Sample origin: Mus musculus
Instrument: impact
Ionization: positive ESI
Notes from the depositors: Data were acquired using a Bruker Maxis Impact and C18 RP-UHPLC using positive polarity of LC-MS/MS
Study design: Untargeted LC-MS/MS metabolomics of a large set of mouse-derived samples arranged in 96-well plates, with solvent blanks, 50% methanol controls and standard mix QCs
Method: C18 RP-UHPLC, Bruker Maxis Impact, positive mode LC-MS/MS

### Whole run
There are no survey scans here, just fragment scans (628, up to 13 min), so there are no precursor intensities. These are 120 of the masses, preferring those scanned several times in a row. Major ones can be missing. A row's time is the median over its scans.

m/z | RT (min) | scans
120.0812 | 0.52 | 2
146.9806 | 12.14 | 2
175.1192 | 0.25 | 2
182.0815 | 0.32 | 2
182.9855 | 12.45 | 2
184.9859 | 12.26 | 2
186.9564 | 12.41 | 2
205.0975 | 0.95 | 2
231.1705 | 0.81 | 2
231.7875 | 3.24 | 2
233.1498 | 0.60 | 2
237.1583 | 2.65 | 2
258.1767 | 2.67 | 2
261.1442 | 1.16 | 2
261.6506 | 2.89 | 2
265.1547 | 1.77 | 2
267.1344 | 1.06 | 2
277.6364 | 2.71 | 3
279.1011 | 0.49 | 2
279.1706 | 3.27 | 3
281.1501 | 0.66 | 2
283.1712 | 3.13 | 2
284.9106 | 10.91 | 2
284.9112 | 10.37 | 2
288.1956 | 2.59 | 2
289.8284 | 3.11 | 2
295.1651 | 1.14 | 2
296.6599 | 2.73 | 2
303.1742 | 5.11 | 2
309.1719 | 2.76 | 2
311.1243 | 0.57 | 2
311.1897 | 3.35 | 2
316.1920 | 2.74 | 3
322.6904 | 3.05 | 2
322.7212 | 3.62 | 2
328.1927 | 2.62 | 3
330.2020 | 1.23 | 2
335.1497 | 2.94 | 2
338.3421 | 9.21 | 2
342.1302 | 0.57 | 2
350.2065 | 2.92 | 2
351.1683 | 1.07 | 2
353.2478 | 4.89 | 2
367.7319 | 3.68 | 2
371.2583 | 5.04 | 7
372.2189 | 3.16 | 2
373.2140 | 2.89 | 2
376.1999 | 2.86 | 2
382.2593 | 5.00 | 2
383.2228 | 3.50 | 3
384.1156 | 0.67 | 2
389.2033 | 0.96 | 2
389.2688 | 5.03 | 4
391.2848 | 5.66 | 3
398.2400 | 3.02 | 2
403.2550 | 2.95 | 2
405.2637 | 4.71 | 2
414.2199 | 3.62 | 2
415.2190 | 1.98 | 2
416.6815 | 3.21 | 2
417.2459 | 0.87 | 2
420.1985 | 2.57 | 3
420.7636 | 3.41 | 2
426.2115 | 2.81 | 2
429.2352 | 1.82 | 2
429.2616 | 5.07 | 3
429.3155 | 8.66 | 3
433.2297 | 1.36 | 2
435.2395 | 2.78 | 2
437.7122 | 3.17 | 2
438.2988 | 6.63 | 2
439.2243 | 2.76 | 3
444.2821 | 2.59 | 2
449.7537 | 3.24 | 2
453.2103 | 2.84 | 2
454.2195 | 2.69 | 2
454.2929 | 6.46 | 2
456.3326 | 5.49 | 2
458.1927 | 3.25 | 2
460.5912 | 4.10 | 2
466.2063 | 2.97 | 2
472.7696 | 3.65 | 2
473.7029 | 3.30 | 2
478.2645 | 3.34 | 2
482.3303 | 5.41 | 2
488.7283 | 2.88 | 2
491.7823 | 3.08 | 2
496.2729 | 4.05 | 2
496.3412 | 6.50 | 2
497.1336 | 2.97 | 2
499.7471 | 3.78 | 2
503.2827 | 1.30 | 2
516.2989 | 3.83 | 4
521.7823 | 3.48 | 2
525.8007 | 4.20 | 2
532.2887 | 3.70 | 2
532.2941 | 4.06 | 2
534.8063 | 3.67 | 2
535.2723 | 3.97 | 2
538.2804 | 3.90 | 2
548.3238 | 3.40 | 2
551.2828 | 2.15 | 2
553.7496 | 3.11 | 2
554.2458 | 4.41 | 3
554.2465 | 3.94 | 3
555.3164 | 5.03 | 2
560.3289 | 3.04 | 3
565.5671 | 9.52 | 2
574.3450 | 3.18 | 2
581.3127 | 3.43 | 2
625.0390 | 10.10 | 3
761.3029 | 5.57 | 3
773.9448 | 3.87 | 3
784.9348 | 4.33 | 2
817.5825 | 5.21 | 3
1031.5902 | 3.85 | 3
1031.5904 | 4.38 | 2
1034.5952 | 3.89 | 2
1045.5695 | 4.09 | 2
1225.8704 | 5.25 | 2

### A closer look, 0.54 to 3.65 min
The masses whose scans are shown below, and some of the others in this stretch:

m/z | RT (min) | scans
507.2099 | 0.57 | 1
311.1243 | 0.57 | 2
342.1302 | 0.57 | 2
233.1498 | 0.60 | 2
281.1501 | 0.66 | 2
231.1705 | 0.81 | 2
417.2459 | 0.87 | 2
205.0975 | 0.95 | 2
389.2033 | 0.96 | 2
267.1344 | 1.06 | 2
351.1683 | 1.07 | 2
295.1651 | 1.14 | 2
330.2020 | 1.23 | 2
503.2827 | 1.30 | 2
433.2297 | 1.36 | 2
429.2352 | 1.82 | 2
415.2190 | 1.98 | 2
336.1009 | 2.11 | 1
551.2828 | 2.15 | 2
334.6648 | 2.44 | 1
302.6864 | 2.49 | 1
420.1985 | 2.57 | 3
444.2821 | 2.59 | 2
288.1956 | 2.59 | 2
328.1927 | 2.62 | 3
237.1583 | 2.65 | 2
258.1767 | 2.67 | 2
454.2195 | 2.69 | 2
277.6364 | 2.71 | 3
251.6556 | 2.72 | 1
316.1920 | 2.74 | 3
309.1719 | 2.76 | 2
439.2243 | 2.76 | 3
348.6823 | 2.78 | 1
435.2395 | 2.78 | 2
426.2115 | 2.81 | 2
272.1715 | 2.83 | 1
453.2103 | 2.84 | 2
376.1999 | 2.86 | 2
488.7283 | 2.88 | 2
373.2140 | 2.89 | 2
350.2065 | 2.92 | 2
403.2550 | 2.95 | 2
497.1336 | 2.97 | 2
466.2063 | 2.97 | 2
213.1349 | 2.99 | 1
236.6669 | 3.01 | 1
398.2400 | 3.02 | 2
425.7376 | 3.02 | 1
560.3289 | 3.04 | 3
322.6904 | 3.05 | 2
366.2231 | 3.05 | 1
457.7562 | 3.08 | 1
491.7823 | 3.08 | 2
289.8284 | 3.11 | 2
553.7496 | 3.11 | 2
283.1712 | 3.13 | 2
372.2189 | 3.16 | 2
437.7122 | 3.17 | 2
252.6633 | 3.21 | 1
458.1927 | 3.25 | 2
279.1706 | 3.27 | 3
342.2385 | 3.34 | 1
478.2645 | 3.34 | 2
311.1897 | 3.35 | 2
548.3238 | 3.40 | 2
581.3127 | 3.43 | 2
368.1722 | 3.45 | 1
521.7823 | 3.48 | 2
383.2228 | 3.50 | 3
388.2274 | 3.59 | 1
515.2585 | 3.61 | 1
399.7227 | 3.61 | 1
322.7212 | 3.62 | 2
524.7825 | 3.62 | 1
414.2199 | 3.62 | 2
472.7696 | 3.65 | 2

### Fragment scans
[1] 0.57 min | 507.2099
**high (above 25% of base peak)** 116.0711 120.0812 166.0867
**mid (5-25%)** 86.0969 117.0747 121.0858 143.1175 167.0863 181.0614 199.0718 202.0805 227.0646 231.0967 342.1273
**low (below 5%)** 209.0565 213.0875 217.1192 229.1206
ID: Likely formula C23H30N4O9 ([M+H]+, ion C23H31N4O9+). Estimated probability 0.97.
Peak assignments: m/z 209.0565 C9H9N2O4+; m/z 199.0718 C8H11N2O4+; m/z 181.0614 C8H9N2O3+; m/z 167.0863 C13H11+; m/z 166.0867 C9H12NO2+; m/z 143.1175 C7H15N2O+; m/z 116.0711 C5H10NO2+; m/z 86.0969 C5H12N+

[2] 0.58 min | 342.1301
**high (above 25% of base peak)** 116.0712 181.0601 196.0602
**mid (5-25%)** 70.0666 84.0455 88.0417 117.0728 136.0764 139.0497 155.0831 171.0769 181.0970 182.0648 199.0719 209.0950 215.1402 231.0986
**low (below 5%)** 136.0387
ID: Likely formula C14H19N3O7 ([M+H]+, ion C14H20N3O7+). Estimated probability 0.91.
Peak assignments: m/z 231.0986 C9H15N2O5+ loss of C5H5NO2; m/z 199.0719 C8H11N2O4+ loss of C6H9NO3; m/z 196.0602 C9H10NO4+ loss of C5H10N2O3; m/z 181.0970 C9H13N2O2+ loss of C5H7NO5; m/z 181.0601 C8H9N2O3+ loss of C6H11NO4; m/z 171.0769 C7H11N2O3+ loss of C7H9NO4; m/z 139.0497 C6H7N2O2+; m/z 136.0387 C7H6NO2+; m/z 116.0712 C5H10NO2+
Ranked candidates: O=C(O)CC(NC(=O)C1CCC(=O)N1)C(=O)N1CCCC1C(=O)O as [M+H]+ (in silico) (0.15); Glu-Asp-Pro, NC(CCC(=O)O)C(=O)NC(CC(=O)O)C(=O)N1CCCC1C(=O)O as [M+H-H2O]+ (0.05); something else (0.80)

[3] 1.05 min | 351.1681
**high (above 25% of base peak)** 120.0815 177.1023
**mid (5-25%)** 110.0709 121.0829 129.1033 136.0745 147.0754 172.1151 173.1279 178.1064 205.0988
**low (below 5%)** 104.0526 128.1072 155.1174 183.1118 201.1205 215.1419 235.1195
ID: Likely formula C16H22N4O5 ([M+H]+, ion C16H23N4O5+). Estimated probability 0.90.
Peak assignments: m/z 235.1195 C11H15N4O2+ loss of C5H8O3; m/z 177.1023 C10H13N2O+ loss of C6H10N2O4; m/z 173.1279 C8H17N2O2+ loss of C8H6N2O3; m/z 155.1174 C8H15N2O+ loss of C8H8N2O4; m/z 128.1072 C7H14NO+; m/z 110.0709 C5H8N3+
Ranked candidates for C16H22N4O5 [M+H]+: Gly-Phe-Gln, NCC(=O)NC(Cc1ccccc1)C(=O)NC(CCC(N)=O)C(=O)O (0.47); something else (0.53)

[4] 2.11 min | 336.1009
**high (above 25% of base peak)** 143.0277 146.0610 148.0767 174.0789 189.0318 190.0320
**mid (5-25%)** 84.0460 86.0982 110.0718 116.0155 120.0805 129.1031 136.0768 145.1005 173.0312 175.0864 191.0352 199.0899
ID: Likely formula C15H17N3O4S ([M+H]+, ion C15H18N3O4S+). Estimated probability 0.94. Class: Carboxylic acids and derivatives.
Peak assignments: m/z 199.0899 C9H15N2OS+ loss of C6H3NO3; m/z 190.0320 C10H8NOS+ loss of C5H10N2O3; m/z 175.0864 C10H11N2O+ loss of C5H7NO3S; m/z 174.0789 C10H10N2O+•; m/z 148.0767 C9H10NO+ loss of C6H8N2O3S; m/z 146.0610 C9H8NO+ loss of C6H10N2O3S; m/z 145.1005 C11H13+ loss of C4H5N3O4S; m/z 143.0277 C5H7N2OS+ loss of C10H11NO3; m/z 110.0718 C5H8N3+
Ranked candidates for C15H17N3O4S [M+H]+: O=C(O)CNC(=O)C1CSC(Cc2c[nH]c3ccc(O)cc23)N1 (in silico) (0.23); something else (0.77)

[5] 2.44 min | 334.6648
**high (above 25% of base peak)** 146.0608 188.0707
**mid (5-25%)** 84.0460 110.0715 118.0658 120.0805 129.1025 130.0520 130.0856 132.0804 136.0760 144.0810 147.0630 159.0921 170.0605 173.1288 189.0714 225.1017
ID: Small ions: 132.0804 C9H10N+, 118.0658 C8H8N+, 110.0715 C5H8N3+.

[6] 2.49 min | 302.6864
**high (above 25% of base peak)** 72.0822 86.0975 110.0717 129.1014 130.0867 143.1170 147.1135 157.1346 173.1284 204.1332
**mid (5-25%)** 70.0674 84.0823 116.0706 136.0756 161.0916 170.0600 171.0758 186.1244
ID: Not annotated.

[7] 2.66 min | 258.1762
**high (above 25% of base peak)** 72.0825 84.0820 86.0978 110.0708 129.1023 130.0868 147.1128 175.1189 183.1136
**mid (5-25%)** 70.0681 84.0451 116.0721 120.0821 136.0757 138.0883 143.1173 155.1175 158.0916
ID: Unassigned.

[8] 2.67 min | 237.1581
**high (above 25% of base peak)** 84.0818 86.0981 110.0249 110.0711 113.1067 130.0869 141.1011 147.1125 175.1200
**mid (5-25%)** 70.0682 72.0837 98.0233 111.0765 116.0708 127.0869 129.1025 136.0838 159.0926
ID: Small ions: 147.1125 C6H15N2O2+, 130.0869 C6H12NO2+, 127.0869 C6H11N2O+, 116.0708 C5H10NO2+, 98.0233 C4H4NO2+.

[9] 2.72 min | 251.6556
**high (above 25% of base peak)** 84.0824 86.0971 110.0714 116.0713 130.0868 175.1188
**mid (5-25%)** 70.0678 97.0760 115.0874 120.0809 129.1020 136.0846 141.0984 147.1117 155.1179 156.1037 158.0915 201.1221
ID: No confident match or formula.

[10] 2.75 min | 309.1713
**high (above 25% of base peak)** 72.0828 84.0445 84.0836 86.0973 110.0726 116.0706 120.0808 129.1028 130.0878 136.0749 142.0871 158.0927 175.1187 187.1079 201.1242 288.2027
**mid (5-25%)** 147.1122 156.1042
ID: Small ions: 158.0927 C6H12N3O2+, 142.0871 C7H12NO2+, 84.0445 C4H6NO+.

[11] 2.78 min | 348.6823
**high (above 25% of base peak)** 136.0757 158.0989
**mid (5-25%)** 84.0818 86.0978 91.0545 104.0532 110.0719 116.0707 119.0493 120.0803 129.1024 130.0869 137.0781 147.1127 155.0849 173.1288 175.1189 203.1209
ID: Small ions: 147.1127 C6H15N2O2+, 130.0869 C6H12NO2+, 116.0707 C5H10NO2+, 91.0545 C7H7+.

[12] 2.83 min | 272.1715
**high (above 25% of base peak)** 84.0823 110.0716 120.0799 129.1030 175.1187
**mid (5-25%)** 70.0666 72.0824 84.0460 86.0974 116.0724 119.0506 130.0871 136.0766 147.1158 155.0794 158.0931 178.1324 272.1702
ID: Small ions: 110.0716 C5H8N3+.

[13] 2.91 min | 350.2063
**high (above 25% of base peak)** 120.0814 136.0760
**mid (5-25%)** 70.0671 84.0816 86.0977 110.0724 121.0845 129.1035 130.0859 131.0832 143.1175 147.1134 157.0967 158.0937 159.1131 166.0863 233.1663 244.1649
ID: Likely formula C18H27N3O4 ([M+H]+, ion C18H28N3O4+). Estimated probability 0.91.
Peak assignments: m/z 244.1649 C11H22N3O3+ loss of C7H6O; m/z 166.0863 C9H12NO2+ loss of C9H16N2O2; m/z 159.1131 C7H15N2O2+ loss of C11H13NO2; m/z 157.0967 C7H13N2O2+ loss of C11H15NO2; m/z 147.1134 C6H15N2O2+; m/z 143.1175 C7H15N2O+; m/z 130.0859 C6H12NO2+; m/z 84.0816 C5H10N+

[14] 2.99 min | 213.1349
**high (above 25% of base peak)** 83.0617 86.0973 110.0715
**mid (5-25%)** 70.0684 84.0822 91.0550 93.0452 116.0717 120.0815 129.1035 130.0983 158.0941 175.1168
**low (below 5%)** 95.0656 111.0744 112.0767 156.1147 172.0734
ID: Likely formula C9H16N4O2 ([M+H]+, ion C9H17N4O2+). A better scan would help confirm this. Estimated probability 0.87.
Peak assignments: m/z 130.0983 C5H12N3O+ loss of C4H5NO; m/z 116.0717 C5H10NO2+ loss of C4H7N3; m/z 110.0715 C5H8N3+ loss of C4H9NO2; m/z 93.0452 C5H5N2+ loss of C4H12N2O2; m/z 91.0550 C7H7+ loss of C2H10N4O2; m/z 86.0973 C5H12N+ loss of C4H5N3O2
Ranked candidates for C9H16N4O2 [M+H]+: 3-aminopropyl (2S)-2-amino-3-(1H-imidazol-5-yl)propanoate, NCCCOC(=O)C(N)Cc1cnc[nH]1 (0.10); NC(Cc1cnc[nH]1)C(=O)NCCCO (in silico) (0.05); something else (0.85)

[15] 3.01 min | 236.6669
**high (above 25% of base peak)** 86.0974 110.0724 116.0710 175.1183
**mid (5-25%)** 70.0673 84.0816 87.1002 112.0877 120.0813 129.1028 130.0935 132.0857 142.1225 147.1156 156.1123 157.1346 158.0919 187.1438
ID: Not annotated.

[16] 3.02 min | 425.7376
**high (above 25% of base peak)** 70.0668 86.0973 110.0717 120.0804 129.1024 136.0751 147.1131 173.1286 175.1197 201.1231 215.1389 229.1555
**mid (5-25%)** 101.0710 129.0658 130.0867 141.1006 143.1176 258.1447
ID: Small ions: 173.1286 C8H17N2O2+, 147.1131 C6H15N2O2+, 130.0867 C6H12NO2+, 129.0658 C5H9N2O2+, 110.0717 C5H8N3+, 101.0710 C4H9N2O+.

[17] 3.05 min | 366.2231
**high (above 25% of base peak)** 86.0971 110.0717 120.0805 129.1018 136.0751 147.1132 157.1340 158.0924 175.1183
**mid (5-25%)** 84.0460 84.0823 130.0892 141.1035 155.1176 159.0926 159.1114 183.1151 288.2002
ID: Small ions: 158.0924 C6H12N3O2+, 157.1340 C8H17N2O+, 147.1132 C6H15N2O2+, 110.0717 C5H8N3+, 86.0971 C5H12N+.

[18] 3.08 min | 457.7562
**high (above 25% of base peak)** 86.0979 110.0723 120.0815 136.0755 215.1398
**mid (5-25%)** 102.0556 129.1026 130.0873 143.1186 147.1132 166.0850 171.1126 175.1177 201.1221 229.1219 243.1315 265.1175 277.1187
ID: Small ions: 147.1132 C6H15N2O2+, 143.1186 C7H15N2O+, 102.0556 C4H8NO2+.

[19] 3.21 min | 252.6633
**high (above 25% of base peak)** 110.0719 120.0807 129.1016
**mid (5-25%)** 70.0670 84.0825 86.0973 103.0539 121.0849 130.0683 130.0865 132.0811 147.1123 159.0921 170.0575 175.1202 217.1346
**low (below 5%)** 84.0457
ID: Unassigned.

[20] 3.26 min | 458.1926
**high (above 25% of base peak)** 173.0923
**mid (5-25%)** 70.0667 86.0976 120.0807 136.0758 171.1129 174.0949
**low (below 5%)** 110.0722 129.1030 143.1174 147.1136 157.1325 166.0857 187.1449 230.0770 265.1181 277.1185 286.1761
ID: Likely formula C23H27N3O7 ([M+H]+, ion C23H28N3O7+). Estimated probability 0.98.
Peak assignments: m/z 173.0923 C7H13N2O3+; m/z 171.1129 C8H15N2O2+; m/z 143.1174 C7H15N2O+
Ranked candidates for C23H27N3O7 [M+H]+: Tyr-Glu-Phe, NC(Cc1ccc(O)cc1)C(=O)NC(CCC(=O)O)C(=O)NC(Cc1ccccc1)C(=O)O (0.51); Glu-Tyr-Phe, NC(CCC(=O)O)C(=O)NC(Cc1ccc(O)cc1)C(=O)NC(Cc1ccccc1)C(=O)O (0.08); something else (0.41)

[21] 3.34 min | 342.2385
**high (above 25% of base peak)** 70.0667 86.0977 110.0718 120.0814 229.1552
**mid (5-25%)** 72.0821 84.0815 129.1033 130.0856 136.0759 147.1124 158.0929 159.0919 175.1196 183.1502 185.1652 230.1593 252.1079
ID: Likely formula C17H31N3O4 ([M+H]+, ion C17H32N3O4+). Estimated probability 0.96.
Peak assignments: m/z 229.1552 C11H21N2O3+ loss of C6H11NO; m/z 185.1652 C10H21N2O+ loss of C7H11NO3; m/z 183.1502 C10H19N2O+ loss of C7H13NO3; m/z 159.0919 C10H11N2+; m/z 158.0929 C6H12N3O2+ loss of C11H20O2; m/z 147.1124 C6H15N2O2+ loss of C11H17NO2; m/z 130.0856 C6H12NO2+; m/z 110.0718 C5H8N3+; m/z 84.0815 C5H10N+

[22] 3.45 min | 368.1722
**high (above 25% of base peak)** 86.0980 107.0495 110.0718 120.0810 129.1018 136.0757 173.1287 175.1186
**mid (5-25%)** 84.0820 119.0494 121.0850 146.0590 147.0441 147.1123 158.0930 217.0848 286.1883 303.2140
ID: Tentative formulas, best first: C19H22N5O3+ 0.51. If right, neutral C19H21N5O3, [M+H]+. Under C19H22N5O3+: assigned product ions: 175.1186 C6H15N4O2+, 158.0930 C6H12N3O2+, 147.1123 C6H15N2O2+, 147.0441 C9H7O2+, 119.0494 C8H7O+, 110.0718 C5H8N3+, 107.0495 C7H7O+.

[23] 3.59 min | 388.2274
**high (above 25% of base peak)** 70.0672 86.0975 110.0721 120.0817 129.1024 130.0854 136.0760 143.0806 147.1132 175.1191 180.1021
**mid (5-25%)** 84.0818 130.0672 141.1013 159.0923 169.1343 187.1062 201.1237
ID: Small ions: 169.1343 C9H17N2O+, 159.0923 C10H11N2+, 147.1132 C6H15N2O2+.

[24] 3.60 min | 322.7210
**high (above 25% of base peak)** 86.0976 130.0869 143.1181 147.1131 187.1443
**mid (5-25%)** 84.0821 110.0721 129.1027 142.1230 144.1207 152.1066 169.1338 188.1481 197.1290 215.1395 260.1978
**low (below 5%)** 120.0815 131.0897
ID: Unknown.

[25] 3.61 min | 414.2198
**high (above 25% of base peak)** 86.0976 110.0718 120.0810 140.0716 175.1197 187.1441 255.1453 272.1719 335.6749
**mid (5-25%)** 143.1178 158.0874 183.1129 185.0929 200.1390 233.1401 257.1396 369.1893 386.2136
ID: Small ions: 143.1178 C7H15N2O+.

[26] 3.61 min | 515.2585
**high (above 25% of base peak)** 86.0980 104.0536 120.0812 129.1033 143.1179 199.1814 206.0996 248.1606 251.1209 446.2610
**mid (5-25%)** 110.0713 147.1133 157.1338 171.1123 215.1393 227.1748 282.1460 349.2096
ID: Small ions: 157.1338 C8H17N2O+, 147.1133 C6H15N2O2+, 143.1179 C7H15N2O+, 110.0713 C5H8N3+.

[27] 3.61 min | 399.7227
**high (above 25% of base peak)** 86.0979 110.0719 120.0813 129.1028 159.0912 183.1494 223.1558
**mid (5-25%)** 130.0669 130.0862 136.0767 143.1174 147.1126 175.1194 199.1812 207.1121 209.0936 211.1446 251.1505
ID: Small ions: 147.1126 C6H15N2O2+, 130.0862 C6H12NO2+.

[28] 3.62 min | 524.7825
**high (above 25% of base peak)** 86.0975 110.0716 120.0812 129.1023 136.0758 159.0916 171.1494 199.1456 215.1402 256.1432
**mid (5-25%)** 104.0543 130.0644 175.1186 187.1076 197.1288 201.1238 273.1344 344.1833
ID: Small ions: 171.1494 C9H19N2O+, 159.0916 C10H11N2+, 110.0716 C5H8N3+.

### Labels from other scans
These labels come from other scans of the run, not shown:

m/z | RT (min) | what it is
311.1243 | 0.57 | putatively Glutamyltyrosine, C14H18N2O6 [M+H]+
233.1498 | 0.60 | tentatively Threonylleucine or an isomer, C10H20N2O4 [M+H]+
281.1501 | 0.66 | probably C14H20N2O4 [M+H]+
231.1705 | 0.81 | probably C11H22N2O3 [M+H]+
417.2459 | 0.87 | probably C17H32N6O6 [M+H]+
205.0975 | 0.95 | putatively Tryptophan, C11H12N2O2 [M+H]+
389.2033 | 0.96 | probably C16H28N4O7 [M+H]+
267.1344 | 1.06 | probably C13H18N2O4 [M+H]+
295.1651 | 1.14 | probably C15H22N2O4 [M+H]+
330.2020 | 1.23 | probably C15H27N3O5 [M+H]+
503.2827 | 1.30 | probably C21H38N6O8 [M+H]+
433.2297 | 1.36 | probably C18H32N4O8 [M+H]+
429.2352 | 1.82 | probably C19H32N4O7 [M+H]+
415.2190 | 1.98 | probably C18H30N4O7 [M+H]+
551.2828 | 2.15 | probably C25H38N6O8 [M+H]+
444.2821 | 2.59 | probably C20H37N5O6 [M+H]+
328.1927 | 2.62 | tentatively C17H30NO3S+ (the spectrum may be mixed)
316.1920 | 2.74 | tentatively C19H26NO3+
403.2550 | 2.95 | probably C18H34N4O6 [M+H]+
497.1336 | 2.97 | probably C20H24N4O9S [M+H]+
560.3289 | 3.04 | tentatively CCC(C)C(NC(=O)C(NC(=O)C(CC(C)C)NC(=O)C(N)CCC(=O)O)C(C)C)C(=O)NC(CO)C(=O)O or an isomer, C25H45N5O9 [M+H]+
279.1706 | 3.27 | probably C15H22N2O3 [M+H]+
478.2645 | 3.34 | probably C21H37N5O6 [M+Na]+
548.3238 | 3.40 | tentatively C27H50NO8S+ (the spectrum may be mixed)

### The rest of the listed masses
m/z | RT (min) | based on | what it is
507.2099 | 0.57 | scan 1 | probably C23H30N4O9 [M+H]+
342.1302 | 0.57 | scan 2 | probably C14H19N3O7 [M+H]+
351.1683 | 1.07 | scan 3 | probably C16H22N4O5 [M+H]+
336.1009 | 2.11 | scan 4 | probably C15H17N3O4S [M+H]+
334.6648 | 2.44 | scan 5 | unassigned
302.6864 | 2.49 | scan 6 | unassigned
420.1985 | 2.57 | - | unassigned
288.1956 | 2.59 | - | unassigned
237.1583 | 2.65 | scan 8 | unassigned
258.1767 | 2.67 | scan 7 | unassigned
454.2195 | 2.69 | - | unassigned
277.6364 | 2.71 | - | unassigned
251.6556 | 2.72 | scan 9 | unassigned
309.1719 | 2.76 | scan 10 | unassigned
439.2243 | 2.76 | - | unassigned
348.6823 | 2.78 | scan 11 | unassigned
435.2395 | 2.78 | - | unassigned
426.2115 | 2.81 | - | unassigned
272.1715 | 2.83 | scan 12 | unassigned
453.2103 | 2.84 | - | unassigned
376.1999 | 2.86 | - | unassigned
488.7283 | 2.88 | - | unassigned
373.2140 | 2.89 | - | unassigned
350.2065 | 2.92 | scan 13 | probably C18H27N3O4 [M+H]+
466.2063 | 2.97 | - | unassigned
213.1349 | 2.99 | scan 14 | probably C9H16N4O2 [M+H]+
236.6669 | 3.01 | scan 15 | unassigned
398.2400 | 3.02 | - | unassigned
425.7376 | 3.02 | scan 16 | unassigned
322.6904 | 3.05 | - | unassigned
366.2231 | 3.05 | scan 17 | unassigned
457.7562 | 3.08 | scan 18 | unassigned
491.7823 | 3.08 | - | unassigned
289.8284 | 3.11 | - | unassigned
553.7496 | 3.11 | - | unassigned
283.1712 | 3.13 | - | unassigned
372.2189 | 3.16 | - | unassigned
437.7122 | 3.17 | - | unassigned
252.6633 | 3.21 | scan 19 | unassigned
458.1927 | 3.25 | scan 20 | probably C23H27N3O7 [M+H]+
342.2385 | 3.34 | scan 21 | probably C17H31N3O4 [M+H]+
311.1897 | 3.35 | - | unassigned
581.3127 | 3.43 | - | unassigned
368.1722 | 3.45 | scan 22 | unassigned
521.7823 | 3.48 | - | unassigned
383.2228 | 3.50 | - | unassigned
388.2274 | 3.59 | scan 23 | unassigned
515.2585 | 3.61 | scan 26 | unassigned
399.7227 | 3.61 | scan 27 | unassigned
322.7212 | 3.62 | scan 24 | unassigned
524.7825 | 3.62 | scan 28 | unassigned
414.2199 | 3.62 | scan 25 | unassigned
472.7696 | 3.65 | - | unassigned